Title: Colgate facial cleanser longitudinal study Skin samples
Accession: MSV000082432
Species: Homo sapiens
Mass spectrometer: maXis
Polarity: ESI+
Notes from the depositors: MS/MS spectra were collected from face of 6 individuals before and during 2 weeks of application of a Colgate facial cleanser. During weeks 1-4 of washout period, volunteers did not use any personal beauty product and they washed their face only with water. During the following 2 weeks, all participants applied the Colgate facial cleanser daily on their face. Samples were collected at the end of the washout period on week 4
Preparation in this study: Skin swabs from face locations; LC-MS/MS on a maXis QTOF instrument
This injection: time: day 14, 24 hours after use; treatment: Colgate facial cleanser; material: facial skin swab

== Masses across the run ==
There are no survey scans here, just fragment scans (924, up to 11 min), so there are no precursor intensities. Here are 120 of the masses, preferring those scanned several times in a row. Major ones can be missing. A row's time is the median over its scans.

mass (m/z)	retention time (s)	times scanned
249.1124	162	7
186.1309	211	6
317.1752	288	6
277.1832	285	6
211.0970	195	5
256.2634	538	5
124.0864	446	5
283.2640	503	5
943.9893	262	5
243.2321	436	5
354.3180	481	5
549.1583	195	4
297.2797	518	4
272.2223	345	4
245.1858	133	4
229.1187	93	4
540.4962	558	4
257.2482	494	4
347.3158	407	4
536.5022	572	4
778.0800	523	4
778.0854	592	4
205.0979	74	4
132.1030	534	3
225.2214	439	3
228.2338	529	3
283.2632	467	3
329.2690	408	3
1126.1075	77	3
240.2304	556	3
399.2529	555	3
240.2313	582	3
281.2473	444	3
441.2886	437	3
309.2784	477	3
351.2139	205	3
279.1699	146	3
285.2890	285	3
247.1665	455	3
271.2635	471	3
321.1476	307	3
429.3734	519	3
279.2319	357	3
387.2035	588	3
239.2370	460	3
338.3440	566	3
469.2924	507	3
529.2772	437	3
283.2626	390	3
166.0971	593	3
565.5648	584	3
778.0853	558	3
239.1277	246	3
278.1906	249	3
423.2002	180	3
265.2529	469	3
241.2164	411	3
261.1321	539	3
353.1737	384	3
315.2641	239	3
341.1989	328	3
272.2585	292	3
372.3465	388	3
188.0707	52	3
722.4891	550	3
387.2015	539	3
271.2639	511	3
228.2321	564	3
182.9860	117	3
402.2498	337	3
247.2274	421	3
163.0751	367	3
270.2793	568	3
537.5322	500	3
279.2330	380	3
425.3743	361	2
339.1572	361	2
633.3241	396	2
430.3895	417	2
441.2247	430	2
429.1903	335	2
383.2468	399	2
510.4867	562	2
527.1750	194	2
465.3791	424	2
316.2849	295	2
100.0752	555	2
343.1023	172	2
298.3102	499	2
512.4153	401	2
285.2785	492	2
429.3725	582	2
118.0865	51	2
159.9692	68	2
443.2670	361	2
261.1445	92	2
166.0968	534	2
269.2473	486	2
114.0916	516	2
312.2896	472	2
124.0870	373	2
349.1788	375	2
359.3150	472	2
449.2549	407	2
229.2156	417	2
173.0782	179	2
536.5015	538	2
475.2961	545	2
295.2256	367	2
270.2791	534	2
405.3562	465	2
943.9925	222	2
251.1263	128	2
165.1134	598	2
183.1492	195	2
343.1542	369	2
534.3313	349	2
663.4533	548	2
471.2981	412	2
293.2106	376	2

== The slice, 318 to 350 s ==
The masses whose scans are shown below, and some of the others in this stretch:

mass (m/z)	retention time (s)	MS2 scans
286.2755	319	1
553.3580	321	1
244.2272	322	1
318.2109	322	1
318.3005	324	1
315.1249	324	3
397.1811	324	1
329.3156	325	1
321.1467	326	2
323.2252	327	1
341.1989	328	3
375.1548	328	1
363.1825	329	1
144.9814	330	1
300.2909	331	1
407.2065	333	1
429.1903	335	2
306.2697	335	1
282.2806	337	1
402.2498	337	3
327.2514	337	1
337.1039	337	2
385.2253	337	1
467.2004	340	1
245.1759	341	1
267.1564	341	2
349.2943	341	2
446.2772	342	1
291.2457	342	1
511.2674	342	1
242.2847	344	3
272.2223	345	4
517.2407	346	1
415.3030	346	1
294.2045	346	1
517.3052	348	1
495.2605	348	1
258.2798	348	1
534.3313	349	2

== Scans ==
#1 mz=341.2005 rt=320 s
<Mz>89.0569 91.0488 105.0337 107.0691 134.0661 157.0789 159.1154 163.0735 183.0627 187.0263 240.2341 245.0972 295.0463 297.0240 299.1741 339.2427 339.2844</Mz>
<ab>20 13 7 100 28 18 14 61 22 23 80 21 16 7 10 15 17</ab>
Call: Ion formula probably C15H33O6S+. This scan alone may not settle the call. Some main peaks are unassigned, so the spectrum may be mixed.

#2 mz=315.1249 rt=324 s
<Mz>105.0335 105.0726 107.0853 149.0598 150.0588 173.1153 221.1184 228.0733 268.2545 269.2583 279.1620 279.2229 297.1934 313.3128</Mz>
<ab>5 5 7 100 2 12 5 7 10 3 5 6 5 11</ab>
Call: [M+H]+ of C18H18O5; best candidate, uncertain: Diethylene glycol dibenzoate, O=C(OCCOCCOC(=O)c1ccccc1)c1ccccc1. This scan alone may not settle the call. Confidence 0.56.
Annotated peaks: 105.0335 C7H5O+; 107.0853 C8H11+; 149.0598 C9H9O2+
Ranked candidates for C18H18O5 [M+H]+: Diethylene glycol dibenzoate, O=C(OCCOCCOC(=O)c1ccccc1)c1ccccc1 (56%); other (44%)

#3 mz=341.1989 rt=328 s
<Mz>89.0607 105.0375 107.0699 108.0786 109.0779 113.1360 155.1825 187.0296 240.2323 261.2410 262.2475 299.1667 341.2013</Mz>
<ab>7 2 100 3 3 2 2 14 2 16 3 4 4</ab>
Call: Ion formula probably C15H33O6S+. This ion alone may not settle the call. Confidence 0.64.
Annotated peaks: 89.0607 C4H9O2+; 107.0699 C4H11O3+; 261.2410 C15H33O3+; 341.2013 C15H33O6S+ (precursor)

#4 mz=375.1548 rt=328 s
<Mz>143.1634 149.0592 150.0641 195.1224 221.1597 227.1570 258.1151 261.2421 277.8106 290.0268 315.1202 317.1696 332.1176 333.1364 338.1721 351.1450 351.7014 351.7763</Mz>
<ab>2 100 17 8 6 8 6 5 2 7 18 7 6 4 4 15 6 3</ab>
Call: Ion formula probably C19H23N2O6+. This scan alone may not settle the call. Confidence 0.71.
Annotated peaks: 149.0592 C9H9O2+; 315.1202 C18H19O5+

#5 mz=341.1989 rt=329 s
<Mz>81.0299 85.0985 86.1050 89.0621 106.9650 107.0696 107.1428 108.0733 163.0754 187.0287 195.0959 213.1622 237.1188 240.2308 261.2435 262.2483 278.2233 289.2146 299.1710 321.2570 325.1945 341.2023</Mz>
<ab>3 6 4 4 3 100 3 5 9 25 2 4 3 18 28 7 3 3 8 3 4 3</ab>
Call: Ion formula probably C15H33O6S+. This ion alone may not settle the call. Confidence 0.72.
Annotated peaks: 107.0696 C4H11O3+; 163.0754 C10H11O2+; 261.2435 C15H33O3+; 341.2023 C15H33O6S+ (precursor)

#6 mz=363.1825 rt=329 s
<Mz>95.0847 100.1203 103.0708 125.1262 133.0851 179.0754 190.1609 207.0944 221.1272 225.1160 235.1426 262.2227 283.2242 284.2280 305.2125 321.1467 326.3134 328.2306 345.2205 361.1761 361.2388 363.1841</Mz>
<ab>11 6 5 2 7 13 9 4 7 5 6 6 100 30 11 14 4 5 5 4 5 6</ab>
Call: Likely formula C15H32O6S ([M+Na]+, ion C15H32NaO6S+). This scan alone may not settle the call. Confidence 0.75.
Annotated peaks: 95.0847 C7H11+; 133.0851 C6H13O3+; 225.1160 C9H21O4S+; 283.2242 C15H32NaO3+; 363.1841 C15H32NaO6S+ (precursor)
Ranked candidates for C15H32O6S [M+Na]+: 2-(2-undecoxyethoxy)ethyl hydrogen sulfate, CCCCCCCCCCCOCCOCCOS(=O)(=O)O (18%); (3-dodecoxy-2-hydroxypropyl) hydrogen sulfate, CCCCCCCCCCCCOCC(O)COS(=O)(=O)O (9%); (2-dodecoxy-3-hydroxypropyl) hydrogen sulfate, CCCCCCCCCCCCOC(CO)COS(=O)(=O)O (3%); other (70%)

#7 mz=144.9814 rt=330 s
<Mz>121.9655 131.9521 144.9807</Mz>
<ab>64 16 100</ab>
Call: Ion formula probably C2H7ClO3P+. This scan alone may not settle the call.

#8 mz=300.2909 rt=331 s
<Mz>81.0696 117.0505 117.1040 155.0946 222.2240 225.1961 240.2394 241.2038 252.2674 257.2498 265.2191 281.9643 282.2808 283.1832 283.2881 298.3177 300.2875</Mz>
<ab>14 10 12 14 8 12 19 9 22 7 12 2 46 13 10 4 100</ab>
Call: Ion formula probably C18H38NO2+.

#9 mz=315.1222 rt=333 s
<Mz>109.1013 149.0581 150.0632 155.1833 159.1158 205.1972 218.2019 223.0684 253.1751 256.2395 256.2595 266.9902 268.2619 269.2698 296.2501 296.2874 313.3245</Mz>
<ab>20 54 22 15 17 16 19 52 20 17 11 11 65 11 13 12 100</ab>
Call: Ion formula probably C18H19O5+. This scan alone may not settle the call. Some main peaks are unassigned, so the spectrum may be mixed.

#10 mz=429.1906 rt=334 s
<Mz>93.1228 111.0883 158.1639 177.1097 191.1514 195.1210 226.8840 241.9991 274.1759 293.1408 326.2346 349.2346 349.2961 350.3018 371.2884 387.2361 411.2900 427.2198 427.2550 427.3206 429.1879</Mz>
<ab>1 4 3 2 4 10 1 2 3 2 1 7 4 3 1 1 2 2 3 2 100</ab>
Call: Ion formula probably C22H30NaO7+. This scan alone may not settle the call.

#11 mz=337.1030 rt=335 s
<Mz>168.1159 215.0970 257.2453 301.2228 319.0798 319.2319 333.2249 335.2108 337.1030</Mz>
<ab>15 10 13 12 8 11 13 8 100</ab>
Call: Ion formula probably C18H18NaO5+. This ion alone may not settle the call.

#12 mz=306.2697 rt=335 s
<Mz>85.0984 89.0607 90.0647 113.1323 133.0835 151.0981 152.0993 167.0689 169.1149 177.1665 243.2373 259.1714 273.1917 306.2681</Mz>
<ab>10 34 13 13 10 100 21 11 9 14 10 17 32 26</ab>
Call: Ion formula probably C17H37O4+. What was isolated is the M+1 isotope of that ion.

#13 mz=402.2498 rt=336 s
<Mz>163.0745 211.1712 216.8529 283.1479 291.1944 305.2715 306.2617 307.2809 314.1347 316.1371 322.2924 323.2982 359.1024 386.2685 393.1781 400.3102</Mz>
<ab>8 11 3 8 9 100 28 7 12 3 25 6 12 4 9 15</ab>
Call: Ion formula probably C17H40NO7S+. This scan alone may not settle the call.

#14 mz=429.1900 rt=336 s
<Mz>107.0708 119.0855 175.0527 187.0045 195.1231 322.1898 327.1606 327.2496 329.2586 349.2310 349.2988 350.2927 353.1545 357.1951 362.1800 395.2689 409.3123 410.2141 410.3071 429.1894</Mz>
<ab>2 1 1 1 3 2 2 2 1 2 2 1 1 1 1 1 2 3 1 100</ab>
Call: Ion formula probably C22H30NaO7+. This scan alone may not settle the call.

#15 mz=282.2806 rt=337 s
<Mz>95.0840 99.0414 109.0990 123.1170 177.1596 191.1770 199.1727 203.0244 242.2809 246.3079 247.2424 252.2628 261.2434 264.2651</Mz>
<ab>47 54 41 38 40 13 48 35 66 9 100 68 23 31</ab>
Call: Neutral losses: H2O + NH3 to 247.2424. Fragments with one fitting formula: 123.1170 C9H15+.

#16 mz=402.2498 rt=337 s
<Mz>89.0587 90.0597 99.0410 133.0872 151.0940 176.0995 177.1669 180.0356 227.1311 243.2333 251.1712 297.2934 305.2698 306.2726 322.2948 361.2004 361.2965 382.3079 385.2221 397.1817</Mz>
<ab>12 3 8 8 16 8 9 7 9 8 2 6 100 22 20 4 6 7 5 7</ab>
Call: Likely formula C17H36O7S ([M+NH4]+, ion C17H40NO7S+). Confidence 0.82. Likely class: Organic sulfuric acids and derivatives.
Annotated peaks: 89.0587 C4H9O2+; 243.2333 C15H31O2+; 305.2698 C17H37O4+; 385.2221 C17H37O7S+
Ranked candidates for C17H36O7S [M+NH4]+: 2-[2-(2-undecoxyethoxy)ethoxy]ethyl hydrogen sulfate, CCCCCCCCCCCOCCOCCOCCOS(=O)(=O)O (47%); other (53%)

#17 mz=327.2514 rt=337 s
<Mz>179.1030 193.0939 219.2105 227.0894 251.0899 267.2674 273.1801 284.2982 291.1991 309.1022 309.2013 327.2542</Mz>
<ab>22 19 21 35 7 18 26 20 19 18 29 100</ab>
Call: Ion formula probably C19H35O4+. This scan alone may not settle the call.

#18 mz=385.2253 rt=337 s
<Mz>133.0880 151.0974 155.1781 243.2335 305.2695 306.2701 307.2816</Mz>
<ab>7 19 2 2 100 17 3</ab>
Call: Appears at about the same time as scan 16, and the two masses fit one molecule, C17H36O7S, as [M+NH4]+ there and [M+H]+ here. Tentatively 2-[2-(2-undecoxyethoxy)ethoxy]ethyl hydrogen sulfate, CCCCCCCCCCCOCCOCCOCCOS(=O)(=O)O or a related isomer (C17H36O7S, [M+H]+). Confidence 0.62. Likely class: Organic sulfuric acids and derivatives.
Annotated peaks: 151.0974 C6H15O4+; 305.2695 C17H37O4+

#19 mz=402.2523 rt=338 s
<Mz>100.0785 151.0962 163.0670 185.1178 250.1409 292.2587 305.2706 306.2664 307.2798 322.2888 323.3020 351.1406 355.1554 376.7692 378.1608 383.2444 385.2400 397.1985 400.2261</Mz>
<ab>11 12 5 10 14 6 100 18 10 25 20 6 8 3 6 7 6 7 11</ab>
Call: Comes out with scan 18, and together they fit one molecule, C17H36O7S, as [M+H]+ there and [M+NH4]+ here. That would make the ion C17H40NO7S+.
Annotated peaks: 151.0962 C6H15O4+; 185.1178 C10H17O3+; 305.2706 C17H37O4+

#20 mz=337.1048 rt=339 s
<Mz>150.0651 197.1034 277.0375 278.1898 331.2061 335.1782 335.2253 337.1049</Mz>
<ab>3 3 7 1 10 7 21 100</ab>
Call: Ion formula probably C18H18NaO5+. This ion alone may not settle the call.

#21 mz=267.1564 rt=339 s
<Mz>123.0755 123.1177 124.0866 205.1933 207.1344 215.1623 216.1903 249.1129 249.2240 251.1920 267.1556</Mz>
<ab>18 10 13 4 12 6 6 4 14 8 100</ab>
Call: Neutral losses: C2H4O2 to 207.1344. Fragments with one fitting formula: 123.1177 C9H15+.

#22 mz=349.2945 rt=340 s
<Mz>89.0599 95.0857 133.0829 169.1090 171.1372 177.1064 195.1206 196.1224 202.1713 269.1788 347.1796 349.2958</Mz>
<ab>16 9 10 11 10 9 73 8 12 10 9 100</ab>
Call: Ion formula probably C19H41O5+. This scan alone may not settle the call.

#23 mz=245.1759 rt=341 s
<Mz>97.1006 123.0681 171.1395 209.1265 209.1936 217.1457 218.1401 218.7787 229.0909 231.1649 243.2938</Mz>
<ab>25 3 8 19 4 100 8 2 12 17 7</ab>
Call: Ion formula C13H25O4+; adduct and structure open. This scan alone may not settle the call. Some main peaks are unassigned, so the spectrum may be mixed.

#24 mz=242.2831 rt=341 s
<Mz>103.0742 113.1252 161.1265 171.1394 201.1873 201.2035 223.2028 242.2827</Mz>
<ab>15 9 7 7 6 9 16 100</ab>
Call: Ion formula probably C16H36N+.

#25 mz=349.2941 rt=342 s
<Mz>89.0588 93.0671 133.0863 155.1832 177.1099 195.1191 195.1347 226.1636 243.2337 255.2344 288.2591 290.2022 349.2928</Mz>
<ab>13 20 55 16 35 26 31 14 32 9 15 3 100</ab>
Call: Tentatively 2-[2-[2-(2-undecoxyethoxy)ethoxy]ethoxy]ethanol, CCCCCCCCCCCOCCOCCOCCOCCO or a related isomer (C19H40O5, [M+H]+).

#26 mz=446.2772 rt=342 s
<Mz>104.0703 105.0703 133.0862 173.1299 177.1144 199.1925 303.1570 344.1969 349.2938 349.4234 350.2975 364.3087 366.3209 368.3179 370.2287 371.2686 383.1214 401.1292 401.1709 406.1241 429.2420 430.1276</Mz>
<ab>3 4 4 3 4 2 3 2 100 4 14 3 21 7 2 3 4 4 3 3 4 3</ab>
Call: Ion formula probably C19H44NO8S+. This ion alone may not settle the call. Confidence 0.64.
Annotated peaks: 105.0703 C8H9+; 133.0862 C6H13O3+; 349.2938 C19H41O5+

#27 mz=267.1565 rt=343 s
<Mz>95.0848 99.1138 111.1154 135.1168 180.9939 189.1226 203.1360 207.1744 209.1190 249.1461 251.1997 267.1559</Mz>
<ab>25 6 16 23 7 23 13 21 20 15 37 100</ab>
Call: Neutral losses: H2O to 249.1461. Fragments with one fitting formula: 111.1154 C8H15+.

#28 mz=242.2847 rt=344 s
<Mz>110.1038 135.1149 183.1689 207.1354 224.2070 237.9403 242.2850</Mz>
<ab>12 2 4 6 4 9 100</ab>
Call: Ion formula probably C16H36N+.

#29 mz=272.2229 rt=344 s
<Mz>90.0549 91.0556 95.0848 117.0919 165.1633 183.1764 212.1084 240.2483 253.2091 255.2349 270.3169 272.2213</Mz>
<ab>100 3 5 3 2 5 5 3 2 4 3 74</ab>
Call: Likely formula C15H29NO3 ([M+H]+, ion C15H30NO3+). This scan alone may not settle the call. Confidence 0.83.
Annotated peaks: 90.0549 C3H8NO2+; 95.0848 C7H11+; 272.2213 C15H30NO3+ (precursor)
Ranked candidates for C15H29NO3 [M+H]+: N-Dodecanoyl-N-methylglycine, CCCCCCCCCCCC(=O)N(C)CC(=O)O (43%); other (57%)

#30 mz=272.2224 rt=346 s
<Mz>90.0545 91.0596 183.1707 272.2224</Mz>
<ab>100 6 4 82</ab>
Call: Likely formula C15H29NO3 ([M+H]+, ion C15H30NO3+). Confidence 0.92. Likely class: Carboxylic acids and derivatives. This scan alone may not settle the call.
Annotated peaks: 90.0545 C3H8NO2+; 272.2224 C15H30NO3+ (precursor)
Ranked candidates for C15H29NO3 [M+H]+: 2-(dodecanoylamino)propanoic acid, CCCCCCCCCCCC(=O)NC(C)C(=O)O (17%); N-Dodecanoyl-N-methylglycine, CCCCCCCCCCCC(=O)N(C)CC(=O)O (9%); other (74%)

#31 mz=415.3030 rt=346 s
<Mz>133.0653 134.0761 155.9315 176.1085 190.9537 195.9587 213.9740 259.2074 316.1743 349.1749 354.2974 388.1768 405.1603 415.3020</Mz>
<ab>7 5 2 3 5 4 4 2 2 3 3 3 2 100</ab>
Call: Ion formula probably C21H44NaO6+. This ion alone may not settle the call.

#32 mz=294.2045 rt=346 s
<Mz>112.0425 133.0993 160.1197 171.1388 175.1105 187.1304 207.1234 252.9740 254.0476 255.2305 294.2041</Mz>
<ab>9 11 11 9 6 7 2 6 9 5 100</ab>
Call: Elutes with scan 29, and together they fit one molecule, C15H29NO3, as [M+H]+ there and [M+Na]+ here. Without that clue: Ion formula probably C17H28NO3+. This scan alone may not settle the call.

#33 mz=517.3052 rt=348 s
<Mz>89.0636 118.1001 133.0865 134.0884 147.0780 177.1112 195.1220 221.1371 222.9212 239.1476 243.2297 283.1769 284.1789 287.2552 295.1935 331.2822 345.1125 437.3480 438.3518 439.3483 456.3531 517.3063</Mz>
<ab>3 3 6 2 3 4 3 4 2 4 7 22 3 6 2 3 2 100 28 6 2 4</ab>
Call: Likely formula C23H48O10S ([M+H]+, ion C23H49O10S+). Confidence 0.88. Likely class: Organic sulfuric acids and derivatives.
Annotated peaks: 133.0865 C6H13O3+; 177.1112 C8H17O4+; 243.2297 C15H31O2+; 283.1769 C12H27O7+; 437.3480 C23H49O7+; 517.3063 C23H49O10S+ (precursor)
Ranked candidates for C23H48O10S [M+H]+: CCCCCCCCCCCOCCOCCOCCOCCOCCOCCOS(=O)(=O)O (in silico) (18%); other (82%)

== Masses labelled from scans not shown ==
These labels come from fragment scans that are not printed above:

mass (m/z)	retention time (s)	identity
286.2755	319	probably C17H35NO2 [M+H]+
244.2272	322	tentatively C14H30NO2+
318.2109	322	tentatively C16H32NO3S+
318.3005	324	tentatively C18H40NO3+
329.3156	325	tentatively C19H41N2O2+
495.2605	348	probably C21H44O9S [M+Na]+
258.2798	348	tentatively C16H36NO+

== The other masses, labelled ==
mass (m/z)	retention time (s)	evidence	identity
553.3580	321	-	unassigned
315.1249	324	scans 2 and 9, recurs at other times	tentatively Diethylene glycol dibenzoate, C18H18O5 [M+H]+, usually a lab contaminant (perhaps background, or a peak's tail)
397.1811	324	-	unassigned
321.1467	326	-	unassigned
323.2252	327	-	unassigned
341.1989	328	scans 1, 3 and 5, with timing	probably [M+H]+ of the molecule that gives 363.1825 (C15H32O6S)
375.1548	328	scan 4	tentatively C19H23N2O6+
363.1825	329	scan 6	probably C15H32O6S [M+Na]+
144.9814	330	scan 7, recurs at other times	tentatively C2H7ClO3P+ (perhaps background, or a peak's tail)
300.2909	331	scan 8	tentatively C18H38NO2+
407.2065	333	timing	probably [M+Na]+ of the molecule that gives 385.2253 (C17H36O7S), usually a lab contaminant
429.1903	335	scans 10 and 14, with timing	tentatively C22H30NaO7+, though it may just be [M+2Na-H]+ of the molecule that gives 385.2253 (C17H36O7S), usually a lab contaminant
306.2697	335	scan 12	perhaps an isotope peak of C17H37O4+
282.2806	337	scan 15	unassigned
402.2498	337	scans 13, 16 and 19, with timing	probably [M+NH4]+ of the molecule that gives 385.2253 (C17H36O7S), usually a lab contaminant
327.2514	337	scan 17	tentatively C19H35O4+
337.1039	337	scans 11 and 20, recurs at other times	tentatively C18H18NaO5+ (perhaps background, or a peak's tail)
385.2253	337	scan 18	tentatively 2-[2-(2-undecoxyethoxy)ethoxy]ethyl hydrogen sulfate or an isomer, C17H36O7S [M+H]+, usually a lab contaminant
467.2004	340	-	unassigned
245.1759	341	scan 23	probably C13H25O4+ (the spectrum may be mixed)
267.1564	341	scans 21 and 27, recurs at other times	unassigned (perhaps background, or a peak's tail)
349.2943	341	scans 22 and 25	tentatively 2-[2-[2-(2-undecoxyethoxy)ethoxy]ethoxy]ethanol or an isomer, C19H40O5 [M+H]+, usually a lab contaminant
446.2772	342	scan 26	tentatively C19H44NO8S+
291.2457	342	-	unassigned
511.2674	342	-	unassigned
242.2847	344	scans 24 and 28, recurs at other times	tentatively C16H36N+ (perhaps background, or a peak's tail)
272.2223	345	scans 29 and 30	probably C15H29NO3 [M+H]+
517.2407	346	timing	probably [M+2Na-H]+ of the molecule that gives 495.2605 (C21H44O9S)
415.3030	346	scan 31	tentatively C21H44NaO6+
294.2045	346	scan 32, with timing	tentatively C17H28NO3+, though it may just be [M+Na]+ of the molecule that gives 272.2223 (C15H29NO3)
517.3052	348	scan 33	probably C23H48O10S [M+H]+
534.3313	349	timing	probably [M+NH4]+ of the molecule that gives 517.3052 (C23H48O10S)

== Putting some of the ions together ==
- At 329 s, 2 masses probably come from one molecule, C15H32O6S: 363.1825 [M+Na]+ and 341.1989 [M+H]+.
- At 337 s, 3 masses probably come from one molecule, tentatively 2-[2-(2-undecoxyethoxy)ethoxy]ethyl hydrogen sulfate or an isomer (C17H36O7S), usually a lab contaminant: 385.2253 [M+H]+, 407.2065 [M+Na]+ and 402.2498 [M+NH4]+.
- At 348 s, 2 masses probably come from one molecule, C23H48O10S: 517.3052 [M+H]+ and 534.3313 [M+NH4]+.
- At 348 s, 2 masses probably come from one molecule, C21H44O9S: 495.2605 [M+Na]+ and 517.2407 [M+2Na-H]+.